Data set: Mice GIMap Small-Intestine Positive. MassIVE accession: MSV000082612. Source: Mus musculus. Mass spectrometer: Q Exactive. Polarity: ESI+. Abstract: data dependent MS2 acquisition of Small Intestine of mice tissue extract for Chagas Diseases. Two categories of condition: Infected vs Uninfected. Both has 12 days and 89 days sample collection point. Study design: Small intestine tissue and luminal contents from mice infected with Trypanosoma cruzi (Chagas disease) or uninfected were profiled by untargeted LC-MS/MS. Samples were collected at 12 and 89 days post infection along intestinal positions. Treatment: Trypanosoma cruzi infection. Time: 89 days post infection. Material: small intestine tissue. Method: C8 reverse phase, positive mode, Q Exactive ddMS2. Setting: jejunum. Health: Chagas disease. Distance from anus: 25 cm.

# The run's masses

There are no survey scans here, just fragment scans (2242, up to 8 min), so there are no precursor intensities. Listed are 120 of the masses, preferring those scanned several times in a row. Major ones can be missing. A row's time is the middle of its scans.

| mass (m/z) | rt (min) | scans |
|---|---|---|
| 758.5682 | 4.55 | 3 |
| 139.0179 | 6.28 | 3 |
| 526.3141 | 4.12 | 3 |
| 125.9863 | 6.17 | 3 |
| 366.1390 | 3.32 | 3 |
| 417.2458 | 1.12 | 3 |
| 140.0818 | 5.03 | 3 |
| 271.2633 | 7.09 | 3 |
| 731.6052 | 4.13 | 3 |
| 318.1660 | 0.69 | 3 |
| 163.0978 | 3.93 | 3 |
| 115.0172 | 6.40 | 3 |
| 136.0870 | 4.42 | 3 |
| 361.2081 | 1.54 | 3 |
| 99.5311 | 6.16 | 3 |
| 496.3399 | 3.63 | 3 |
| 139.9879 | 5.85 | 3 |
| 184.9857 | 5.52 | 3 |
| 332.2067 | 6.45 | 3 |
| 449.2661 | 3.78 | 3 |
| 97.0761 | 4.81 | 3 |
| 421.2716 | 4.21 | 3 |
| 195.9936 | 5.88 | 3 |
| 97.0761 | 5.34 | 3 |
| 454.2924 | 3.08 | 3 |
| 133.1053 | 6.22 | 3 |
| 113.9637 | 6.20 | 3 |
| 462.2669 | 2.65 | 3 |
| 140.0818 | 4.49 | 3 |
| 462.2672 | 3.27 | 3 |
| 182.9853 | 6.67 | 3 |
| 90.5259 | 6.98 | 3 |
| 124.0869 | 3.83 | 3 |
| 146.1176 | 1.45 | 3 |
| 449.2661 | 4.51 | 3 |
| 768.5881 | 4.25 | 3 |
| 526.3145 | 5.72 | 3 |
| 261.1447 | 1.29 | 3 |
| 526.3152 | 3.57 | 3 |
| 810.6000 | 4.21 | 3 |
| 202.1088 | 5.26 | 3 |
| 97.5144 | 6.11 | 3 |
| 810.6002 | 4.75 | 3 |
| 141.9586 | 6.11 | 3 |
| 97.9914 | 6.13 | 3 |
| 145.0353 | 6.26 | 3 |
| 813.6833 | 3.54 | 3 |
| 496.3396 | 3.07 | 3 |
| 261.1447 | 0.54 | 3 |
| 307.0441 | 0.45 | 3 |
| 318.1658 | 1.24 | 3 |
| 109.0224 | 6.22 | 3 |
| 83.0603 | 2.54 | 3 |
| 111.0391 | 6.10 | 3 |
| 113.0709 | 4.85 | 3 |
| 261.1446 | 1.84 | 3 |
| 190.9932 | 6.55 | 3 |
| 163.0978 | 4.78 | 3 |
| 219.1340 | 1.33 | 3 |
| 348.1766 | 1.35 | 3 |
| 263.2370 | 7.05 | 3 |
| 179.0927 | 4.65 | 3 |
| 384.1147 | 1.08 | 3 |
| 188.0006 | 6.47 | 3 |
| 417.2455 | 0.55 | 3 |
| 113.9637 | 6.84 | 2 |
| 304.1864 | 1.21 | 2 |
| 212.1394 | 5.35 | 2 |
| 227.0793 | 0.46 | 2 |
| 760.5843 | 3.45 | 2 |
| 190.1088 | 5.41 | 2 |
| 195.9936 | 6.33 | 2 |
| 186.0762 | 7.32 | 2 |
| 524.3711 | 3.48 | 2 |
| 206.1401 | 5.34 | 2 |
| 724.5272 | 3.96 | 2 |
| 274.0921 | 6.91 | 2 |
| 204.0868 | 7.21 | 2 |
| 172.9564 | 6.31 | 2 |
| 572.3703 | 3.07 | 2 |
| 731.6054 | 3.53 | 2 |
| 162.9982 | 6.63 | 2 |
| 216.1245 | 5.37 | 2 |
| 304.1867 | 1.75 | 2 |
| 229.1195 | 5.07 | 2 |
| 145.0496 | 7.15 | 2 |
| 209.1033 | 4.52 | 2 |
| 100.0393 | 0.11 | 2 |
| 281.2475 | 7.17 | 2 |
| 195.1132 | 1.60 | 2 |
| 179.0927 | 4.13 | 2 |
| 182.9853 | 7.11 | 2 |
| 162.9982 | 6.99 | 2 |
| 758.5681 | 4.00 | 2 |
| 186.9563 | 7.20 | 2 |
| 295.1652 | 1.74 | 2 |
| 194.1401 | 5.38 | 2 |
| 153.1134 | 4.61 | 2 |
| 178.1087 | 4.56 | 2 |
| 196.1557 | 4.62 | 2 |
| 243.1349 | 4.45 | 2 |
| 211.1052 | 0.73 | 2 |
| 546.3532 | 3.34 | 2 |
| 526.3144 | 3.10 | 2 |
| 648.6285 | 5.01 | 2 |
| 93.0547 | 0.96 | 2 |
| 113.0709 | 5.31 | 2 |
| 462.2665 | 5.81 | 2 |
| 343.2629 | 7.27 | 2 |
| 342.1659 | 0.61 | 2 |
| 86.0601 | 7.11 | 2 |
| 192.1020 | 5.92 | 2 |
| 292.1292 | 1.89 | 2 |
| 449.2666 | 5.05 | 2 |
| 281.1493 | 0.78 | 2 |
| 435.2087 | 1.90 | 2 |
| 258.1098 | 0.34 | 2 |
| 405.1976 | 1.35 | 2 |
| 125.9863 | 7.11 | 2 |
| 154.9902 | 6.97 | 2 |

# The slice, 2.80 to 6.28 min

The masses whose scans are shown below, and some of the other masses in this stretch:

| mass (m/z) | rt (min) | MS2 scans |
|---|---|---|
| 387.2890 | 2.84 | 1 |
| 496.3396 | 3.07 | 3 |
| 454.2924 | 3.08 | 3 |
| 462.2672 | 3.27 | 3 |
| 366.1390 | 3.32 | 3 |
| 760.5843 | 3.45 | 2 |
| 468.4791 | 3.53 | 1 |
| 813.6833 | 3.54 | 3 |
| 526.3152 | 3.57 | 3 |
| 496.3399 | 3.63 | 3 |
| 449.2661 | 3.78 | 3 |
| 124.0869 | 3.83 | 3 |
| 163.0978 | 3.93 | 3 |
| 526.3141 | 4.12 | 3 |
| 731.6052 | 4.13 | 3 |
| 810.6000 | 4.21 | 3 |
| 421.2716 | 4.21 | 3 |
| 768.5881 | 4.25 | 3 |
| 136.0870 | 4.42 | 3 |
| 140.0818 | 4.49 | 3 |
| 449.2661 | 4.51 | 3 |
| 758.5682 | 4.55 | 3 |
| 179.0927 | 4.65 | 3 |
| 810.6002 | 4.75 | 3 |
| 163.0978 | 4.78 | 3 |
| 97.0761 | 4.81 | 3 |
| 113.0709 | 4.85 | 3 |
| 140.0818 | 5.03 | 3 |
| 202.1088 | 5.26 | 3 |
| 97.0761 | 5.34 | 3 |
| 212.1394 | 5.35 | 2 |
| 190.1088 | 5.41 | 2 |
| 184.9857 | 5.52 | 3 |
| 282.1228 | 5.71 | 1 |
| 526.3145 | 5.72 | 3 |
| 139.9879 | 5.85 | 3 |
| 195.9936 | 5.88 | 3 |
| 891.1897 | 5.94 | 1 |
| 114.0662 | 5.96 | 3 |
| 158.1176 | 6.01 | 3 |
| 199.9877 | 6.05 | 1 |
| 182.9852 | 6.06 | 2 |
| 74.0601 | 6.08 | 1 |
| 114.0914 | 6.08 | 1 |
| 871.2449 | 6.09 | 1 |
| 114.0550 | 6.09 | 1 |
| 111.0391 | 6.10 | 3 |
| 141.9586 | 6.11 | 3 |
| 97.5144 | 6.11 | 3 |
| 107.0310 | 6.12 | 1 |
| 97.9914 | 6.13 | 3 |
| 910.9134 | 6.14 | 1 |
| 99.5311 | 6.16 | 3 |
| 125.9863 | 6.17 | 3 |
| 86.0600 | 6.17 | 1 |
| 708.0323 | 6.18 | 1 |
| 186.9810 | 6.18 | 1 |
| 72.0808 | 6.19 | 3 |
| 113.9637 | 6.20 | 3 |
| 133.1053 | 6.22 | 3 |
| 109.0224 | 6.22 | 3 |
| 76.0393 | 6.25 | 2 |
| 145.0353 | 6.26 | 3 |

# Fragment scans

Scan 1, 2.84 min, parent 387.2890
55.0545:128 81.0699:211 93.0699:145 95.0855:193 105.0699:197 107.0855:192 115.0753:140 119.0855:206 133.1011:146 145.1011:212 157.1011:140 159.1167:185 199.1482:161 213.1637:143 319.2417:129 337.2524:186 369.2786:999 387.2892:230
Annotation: Likely COC(=O)CCC(C)C1CCC2C3C(O)C(O)C4CC(O)CCC4(C)C3CCC12C or a close isomer (C25H42O5, [M+H-2H2O]+). Confidence 0.81.
Assigned peaks:
387.2892: precursor
369.2786: C25H37O2+ (loss of H2O)
337.2524: C24H33O+
319.2417: C24H31+
213.1637: C16H21+
199.1482: C15H19+
159.1167: C12H15+
157.1011: C12H13+
145.1011: C11H13+
133.1011: C10H13+
119.0855: C9H11+
115.0753: C6H11O2+
107.0855: C8H11+
105.0699: C8H9+
95.0855: C7H11+
93.0699: C7H9+
81.0699: C6H9+
55.0545: C4H7+
Ranked candidates:
0.22 COC(=O)CCC(C)C1CCC2C3C(O)C(O)C4CC(O)CCC4(C)C3CCC12C as [M+H-2H2O]+
0.08 COC(=O)CCC(C)C1CCC2C3C(O)CC4(O)CC(O)CCC4(C)C3CCC12C as [M+H-2H2O]+
0.04 COC(=O)CCC(C)C1CCC2C3CC(=O)C4CC(O)CCC4(C)C3CCC12C as [M+H-H2O]+
0.66 none of these

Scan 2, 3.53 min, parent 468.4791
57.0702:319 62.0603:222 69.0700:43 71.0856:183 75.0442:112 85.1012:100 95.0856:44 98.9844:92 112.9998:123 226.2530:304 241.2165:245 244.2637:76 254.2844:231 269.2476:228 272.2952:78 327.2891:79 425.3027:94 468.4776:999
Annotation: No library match. Formula candidates: C30H62NO2+ 0.31. By mass alone: 95.0856 C7H11+, 85.1012 C6H13+, 75.0442 C3H7O2+, 71.0856 C5H11+, 69.0700 C5H9+, 62.0603 C2H8NO+, 57.0702 C4H9+.

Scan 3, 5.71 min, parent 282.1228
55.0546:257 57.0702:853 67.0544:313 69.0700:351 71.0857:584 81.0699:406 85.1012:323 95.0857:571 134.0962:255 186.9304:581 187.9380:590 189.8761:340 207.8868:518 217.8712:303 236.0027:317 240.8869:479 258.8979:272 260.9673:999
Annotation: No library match. No formula scored well. By mass alone: 134.0962 C9H12N+, 95.0857 C7H11+, 85.1012 C6H13+, 81.0699 C6H9+, 71.0857 C5H11+, 69.0700 C5H9+, 67.0544 C5H7+, 57.0702 C4H9+, 55.0546 C4H7+.

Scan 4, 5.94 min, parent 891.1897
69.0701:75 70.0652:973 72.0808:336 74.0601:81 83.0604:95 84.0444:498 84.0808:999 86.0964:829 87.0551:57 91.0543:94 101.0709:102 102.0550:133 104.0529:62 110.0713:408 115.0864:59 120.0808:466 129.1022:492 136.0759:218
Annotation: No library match. No formula scored well. By mass alone: 136.0759 C8H10NO+, 129.1022 C6H13N2O+, 120.0808 C8H10N+, 115.0864 C5H11N2O+, 110.0713 C5H8N3+, 102.0550 C4H8NO2+, 101.0709 C4H9N2O+, 91.0543 C7H7+, 87.0551 C3H7N2O+, 86.0964 C5H12N+, 84.0808 C5H10N+, 84.0444 C4H6NO+, 83.0604 C4H7N2+, 74.0601 C3H8NO+, 72.0808 C4H10N+, 70.0652 C4H8N+, 69.0701 C5H9+.

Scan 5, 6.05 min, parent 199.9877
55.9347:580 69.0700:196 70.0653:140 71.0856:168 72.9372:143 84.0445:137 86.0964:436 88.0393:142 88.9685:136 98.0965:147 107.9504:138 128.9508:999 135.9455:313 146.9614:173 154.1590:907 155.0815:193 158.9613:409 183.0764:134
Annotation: Reads as inorganic or metal-containing ion. Confidence 0.80.

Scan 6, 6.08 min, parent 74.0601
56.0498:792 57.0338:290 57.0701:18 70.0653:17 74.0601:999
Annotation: Likely formula C3H7NO ([M+H]+, ion C3H8NO+). Confidence 0.92.
Assigned peaks:
74.0601: precursor
57.0338: C3H5O+ (loss of NH3)
56.0498: C3H6N+ (loss of H2O)
Ranked candidates for C3H7NO [M+H]+:
0.32 Aminoacetone, CC(=O)CN
0.68 none of these

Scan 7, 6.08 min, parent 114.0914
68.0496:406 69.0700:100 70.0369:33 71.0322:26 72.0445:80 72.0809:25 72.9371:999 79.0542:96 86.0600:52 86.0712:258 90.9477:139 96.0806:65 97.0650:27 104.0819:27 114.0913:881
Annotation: Likely formula C6H11NO ([M+H]+, ion C6H12NO+).

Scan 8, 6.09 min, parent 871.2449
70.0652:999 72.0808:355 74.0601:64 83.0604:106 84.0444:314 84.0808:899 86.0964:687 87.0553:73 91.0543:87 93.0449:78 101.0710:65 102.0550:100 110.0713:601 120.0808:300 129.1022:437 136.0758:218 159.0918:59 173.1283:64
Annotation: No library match. No formula scored well. By mass alone: 173.1283 C8H17N2O2+, 159.0918 C10H11N2+, 136.0758 C8H10NO+, 129.1022 C6H13N2O+, 120.0808 C8H10N+, 110.0713 C5H8N3+, 102.0550 C4H8NO2+, 101.0710 C4H9N2O+, 93.0449 C5H5N2+, 91.0543 C7H7+, 87.0553 C3H7N2O+, 86.0964 C5H12N+, 84.0808 C5H10N+, 84.0444 C4H6NO+, 83.0604 C4H7N2+, 74.0601 C3H8NO+, 72.0808 C4H10N+, 70.0652 C4H8N+.

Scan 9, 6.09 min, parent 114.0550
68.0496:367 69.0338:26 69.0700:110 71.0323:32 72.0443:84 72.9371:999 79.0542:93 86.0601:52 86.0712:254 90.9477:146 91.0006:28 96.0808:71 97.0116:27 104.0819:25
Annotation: Likely formula C5H7NO2 ([M+H]+, ion C5H8NO2+).

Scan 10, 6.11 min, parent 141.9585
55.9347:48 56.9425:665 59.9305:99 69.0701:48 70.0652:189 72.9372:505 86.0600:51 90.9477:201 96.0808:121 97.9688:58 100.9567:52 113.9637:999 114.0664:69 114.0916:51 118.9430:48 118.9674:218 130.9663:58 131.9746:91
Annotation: Reads as inorganic or metal-containing ion. Confidence 0.80.

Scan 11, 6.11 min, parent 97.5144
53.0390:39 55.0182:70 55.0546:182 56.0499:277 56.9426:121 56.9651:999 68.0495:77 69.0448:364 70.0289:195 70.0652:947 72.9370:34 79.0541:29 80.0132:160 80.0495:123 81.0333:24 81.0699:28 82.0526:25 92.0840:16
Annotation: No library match. No formula scored well.

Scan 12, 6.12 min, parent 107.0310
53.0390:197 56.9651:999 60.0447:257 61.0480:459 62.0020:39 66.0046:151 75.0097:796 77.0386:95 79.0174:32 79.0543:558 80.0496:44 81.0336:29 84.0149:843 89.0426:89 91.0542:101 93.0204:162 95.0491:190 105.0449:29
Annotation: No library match. No formula scored well.

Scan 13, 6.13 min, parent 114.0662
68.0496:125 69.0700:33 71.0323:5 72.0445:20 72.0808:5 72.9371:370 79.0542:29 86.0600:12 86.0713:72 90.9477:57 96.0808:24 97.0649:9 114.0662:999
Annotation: Best ion formula, uncertain: C4H8N3O+.

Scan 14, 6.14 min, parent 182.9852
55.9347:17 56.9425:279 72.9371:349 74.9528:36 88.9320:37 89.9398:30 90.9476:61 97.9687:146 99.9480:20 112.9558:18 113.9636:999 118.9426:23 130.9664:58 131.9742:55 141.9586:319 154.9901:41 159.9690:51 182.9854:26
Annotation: Reads as inorganic or metal-containing ion. Confidence 0.80.

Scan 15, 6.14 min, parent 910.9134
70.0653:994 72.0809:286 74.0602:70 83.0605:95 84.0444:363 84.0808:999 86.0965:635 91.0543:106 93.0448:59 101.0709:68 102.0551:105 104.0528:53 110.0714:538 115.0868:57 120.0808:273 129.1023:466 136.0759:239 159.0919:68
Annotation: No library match. No formula scored well. By mass alone: 159.0919 C10H11N2+, 136.0759 C8H10NO+, 129.1023 C6H13N2O+, 120.0808 C8H10N+, 115.0868 C5H11N2O+, 110.0714 C5H8N3+, 102.0551 C4H8NO2+, 101.0709 C4H9N2O+, 93.0448 C5H5N2+, 91.0543 C7H7+, 86.0965 C5H12N+, 84.0808 C5H10N+, 84.0444 C4H6NO+, 83.0605 C4H7N2+, 74.0602 C3H8NO+, 72.0809 C4H10N+, 70.0653 C4H8N+.

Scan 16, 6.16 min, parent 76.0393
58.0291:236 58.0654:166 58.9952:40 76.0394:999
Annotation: Likely formula C2H5NO2 ([M+H]+, ion C2H6NO2+). Confidence 0.99. Likely class: Carboxylic acids and derivatives.
Assigned peaks:
76.0394: precursor
58.0291: C2H4NO+ (loss of H2O)
Ranked candidates for C2H5NO2 [M+H]+:
0.39 Glycine, NCC(=O)O
0.03 2-hydroxyacetamide, NC(=O)CO
0.58 none of these

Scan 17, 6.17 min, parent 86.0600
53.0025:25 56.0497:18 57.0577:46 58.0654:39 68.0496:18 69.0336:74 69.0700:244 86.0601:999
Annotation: Likely formula C4H7NO ([M+H]+, ion C4H8NO+).

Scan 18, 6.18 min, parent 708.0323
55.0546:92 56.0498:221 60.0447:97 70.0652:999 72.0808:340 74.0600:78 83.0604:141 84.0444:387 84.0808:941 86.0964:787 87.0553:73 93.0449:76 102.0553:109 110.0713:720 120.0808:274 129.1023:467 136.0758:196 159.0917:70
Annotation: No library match. No formula scored well. By mass alone: 159.0917 C10H11N2+, 136.0758 C8H10NO+, 129.1023 C6H13N2O+, 120.0808 C8H10N+, 110.0713 C5H8N3+, 102.0553 C4H8NO2+, 93.0449 C5H5N2+, 87.0553 C3H7N2O+, 86.0964 C5H12N+, 84.0808 C5H10N+, 84.0444 C4H6NO+, 83.0604 C4H7N2+, 74.0600 C3H8NO+, 72.0808 C4H10N+, 70.0652 C4H8N+, 60.0447 C2H6NO+, 56.0498 C3H6N+, 55.0546 C4H7+.

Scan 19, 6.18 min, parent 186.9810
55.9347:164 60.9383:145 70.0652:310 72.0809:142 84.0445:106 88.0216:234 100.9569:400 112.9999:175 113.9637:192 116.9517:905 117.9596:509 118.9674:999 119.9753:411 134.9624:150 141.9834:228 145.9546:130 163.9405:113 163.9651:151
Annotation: Reads as inorganic or metal-containing ion. Confidence 0.80.

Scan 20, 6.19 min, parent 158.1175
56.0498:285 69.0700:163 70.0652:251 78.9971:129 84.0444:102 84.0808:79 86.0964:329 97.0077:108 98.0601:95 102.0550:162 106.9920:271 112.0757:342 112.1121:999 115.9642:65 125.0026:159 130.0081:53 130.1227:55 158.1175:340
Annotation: Likely formula C8H15NO2 ([M+H]+, ion C8H16NO2+). Confidence 0.83.
Assigned peaks:
158.1175: precursor
130.1227: C7H16NO+ (loss of CO)
112.1121: C7H14N+ (loss of CH2O2)
112.0757: C6H10NO+ (loss of C2H6O)
102.0550: C4H8NO2+ (loss of C4H8)
98.0601: C5H8NO+ (loss of C3H8O)
86.0964: C5H12N+ (loss of C3H4O2)
84.0808: C5H10N+ (loss of C3H6O2)
84.0444: C4H6NO+ (loss of C4H10O)
70.0652: C4H8N+ (loss of C4H8O2)
69.0700: C5H9+ (loss of C3H7NO2)
56.0498: C3H6N+
Ranked candidates for C8H15NO2 [M+H]+:
0.12 2-(ethenylamino)-4-methylpentanoic acid, C=CNC(CC(C)C)C(=O)O
0.04 2-methyl-4-(2-methylpropyl)-1,3-oxazolidin-5-one, CC(C)CC1NC(C)OC1=O
0.84 none of these

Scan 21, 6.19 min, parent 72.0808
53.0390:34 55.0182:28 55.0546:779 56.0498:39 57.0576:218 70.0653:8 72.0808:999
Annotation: The ion is C4H10N+. Confidence 1.00.
Assigned peaks:
72.0808: precursor
56.0498: C3H6N+ (loss of CH4)
55.0546: C4H7+ (loss of NH3)

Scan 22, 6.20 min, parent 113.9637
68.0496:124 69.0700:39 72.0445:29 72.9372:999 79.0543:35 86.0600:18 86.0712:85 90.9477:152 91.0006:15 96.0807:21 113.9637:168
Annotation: Reads as iron adduct ion (FeC2H4NO+). Confidence 0.97.

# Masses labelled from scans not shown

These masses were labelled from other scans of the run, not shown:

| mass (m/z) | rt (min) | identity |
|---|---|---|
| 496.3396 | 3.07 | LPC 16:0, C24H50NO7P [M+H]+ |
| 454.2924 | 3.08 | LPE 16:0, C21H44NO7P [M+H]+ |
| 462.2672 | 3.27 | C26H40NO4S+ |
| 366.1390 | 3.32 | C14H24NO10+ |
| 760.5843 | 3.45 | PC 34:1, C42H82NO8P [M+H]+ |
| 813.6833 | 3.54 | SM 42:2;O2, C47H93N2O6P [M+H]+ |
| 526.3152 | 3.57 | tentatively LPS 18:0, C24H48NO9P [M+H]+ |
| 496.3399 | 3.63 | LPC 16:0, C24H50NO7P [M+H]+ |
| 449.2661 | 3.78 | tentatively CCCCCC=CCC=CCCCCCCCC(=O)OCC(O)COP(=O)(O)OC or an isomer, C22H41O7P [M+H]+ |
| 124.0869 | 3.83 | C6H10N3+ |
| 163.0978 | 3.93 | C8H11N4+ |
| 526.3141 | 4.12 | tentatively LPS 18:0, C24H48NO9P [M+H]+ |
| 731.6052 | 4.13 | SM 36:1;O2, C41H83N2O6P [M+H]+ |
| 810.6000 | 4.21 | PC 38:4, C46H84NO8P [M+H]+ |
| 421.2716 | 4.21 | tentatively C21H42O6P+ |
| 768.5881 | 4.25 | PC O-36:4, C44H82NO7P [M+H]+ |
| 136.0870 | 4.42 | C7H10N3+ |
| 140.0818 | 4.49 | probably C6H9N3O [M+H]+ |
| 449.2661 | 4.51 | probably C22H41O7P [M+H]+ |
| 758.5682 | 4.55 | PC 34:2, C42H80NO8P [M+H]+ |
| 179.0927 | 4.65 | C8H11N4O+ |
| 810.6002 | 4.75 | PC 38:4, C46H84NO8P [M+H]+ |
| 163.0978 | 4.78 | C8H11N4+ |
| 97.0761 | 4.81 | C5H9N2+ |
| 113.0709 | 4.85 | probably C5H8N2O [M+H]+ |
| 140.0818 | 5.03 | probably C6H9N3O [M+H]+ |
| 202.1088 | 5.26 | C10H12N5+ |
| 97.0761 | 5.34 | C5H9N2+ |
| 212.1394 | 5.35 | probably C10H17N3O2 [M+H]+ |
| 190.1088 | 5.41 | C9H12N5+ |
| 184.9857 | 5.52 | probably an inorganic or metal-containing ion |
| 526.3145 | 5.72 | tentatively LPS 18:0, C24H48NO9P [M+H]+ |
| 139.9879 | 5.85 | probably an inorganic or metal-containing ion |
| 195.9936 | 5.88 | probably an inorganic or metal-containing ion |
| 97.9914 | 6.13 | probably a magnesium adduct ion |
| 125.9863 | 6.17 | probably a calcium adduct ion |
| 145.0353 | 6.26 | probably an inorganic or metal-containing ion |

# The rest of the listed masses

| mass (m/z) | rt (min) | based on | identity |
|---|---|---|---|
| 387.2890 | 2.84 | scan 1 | likely COC(=O)CCC(C)C1CCC2C3C(O)C(O)C4CC(O)CCC4(C)C3CCC12C or an isomer, C25H42O5 [M+H-2H2O]+ |
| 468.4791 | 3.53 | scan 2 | unlabelled |
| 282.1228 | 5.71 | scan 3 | unlabelled |
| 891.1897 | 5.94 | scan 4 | unlabelled |
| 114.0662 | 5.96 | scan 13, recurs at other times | tentatively C4H8N3O+ (perhaps background, or a peak's tail) |
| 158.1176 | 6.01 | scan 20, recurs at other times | probably C8H15NO2 [M+H]+ (perhaps background, or a peak's tail) |
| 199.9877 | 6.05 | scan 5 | probably an inorganic or metal-containing ion |
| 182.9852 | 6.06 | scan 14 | probably an inorganic or metal-containing ion |
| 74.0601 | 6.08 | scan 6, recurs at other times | probably C3H7NO [M+H]+ (perhaps background, or a peak's tail) |
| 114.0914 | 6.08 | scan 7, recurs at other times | probably C6H11NO [M+H]+ (perhaps background, or a peak's tail) |
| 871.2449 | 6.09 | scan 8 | unlabelled |
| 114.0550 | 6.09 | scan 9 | probably C5H7NO2 [M+H]+ |
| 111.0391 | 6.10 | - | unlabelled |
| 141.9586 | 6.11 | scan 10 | probably an inorganic or metal-containing ion |
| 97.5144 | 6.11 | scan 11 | unlabelled |
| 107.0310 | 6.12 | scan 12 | unlabelled |
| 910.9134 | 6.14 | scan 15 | unlabelled |
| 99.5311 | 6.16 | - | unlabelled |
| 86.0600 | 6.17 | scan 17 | probably C4H7NO [M+H]+ |
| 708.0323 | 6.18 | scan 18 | unlabelled |
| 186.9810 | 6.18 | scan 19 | probably an inorganic or metal-containing ion |
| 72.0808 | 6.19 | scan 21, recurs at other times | C4H10N+ (perhaps background, or a peak's tail) |
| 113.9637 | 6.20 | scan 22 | probably an iron adduct ion |
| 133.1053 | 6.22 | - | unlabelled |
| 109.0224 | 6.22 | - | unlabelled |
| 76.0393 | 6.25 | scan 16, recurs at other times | probably C2H5NO2 [M+H]+ (perhaps background, or a peak's tail) |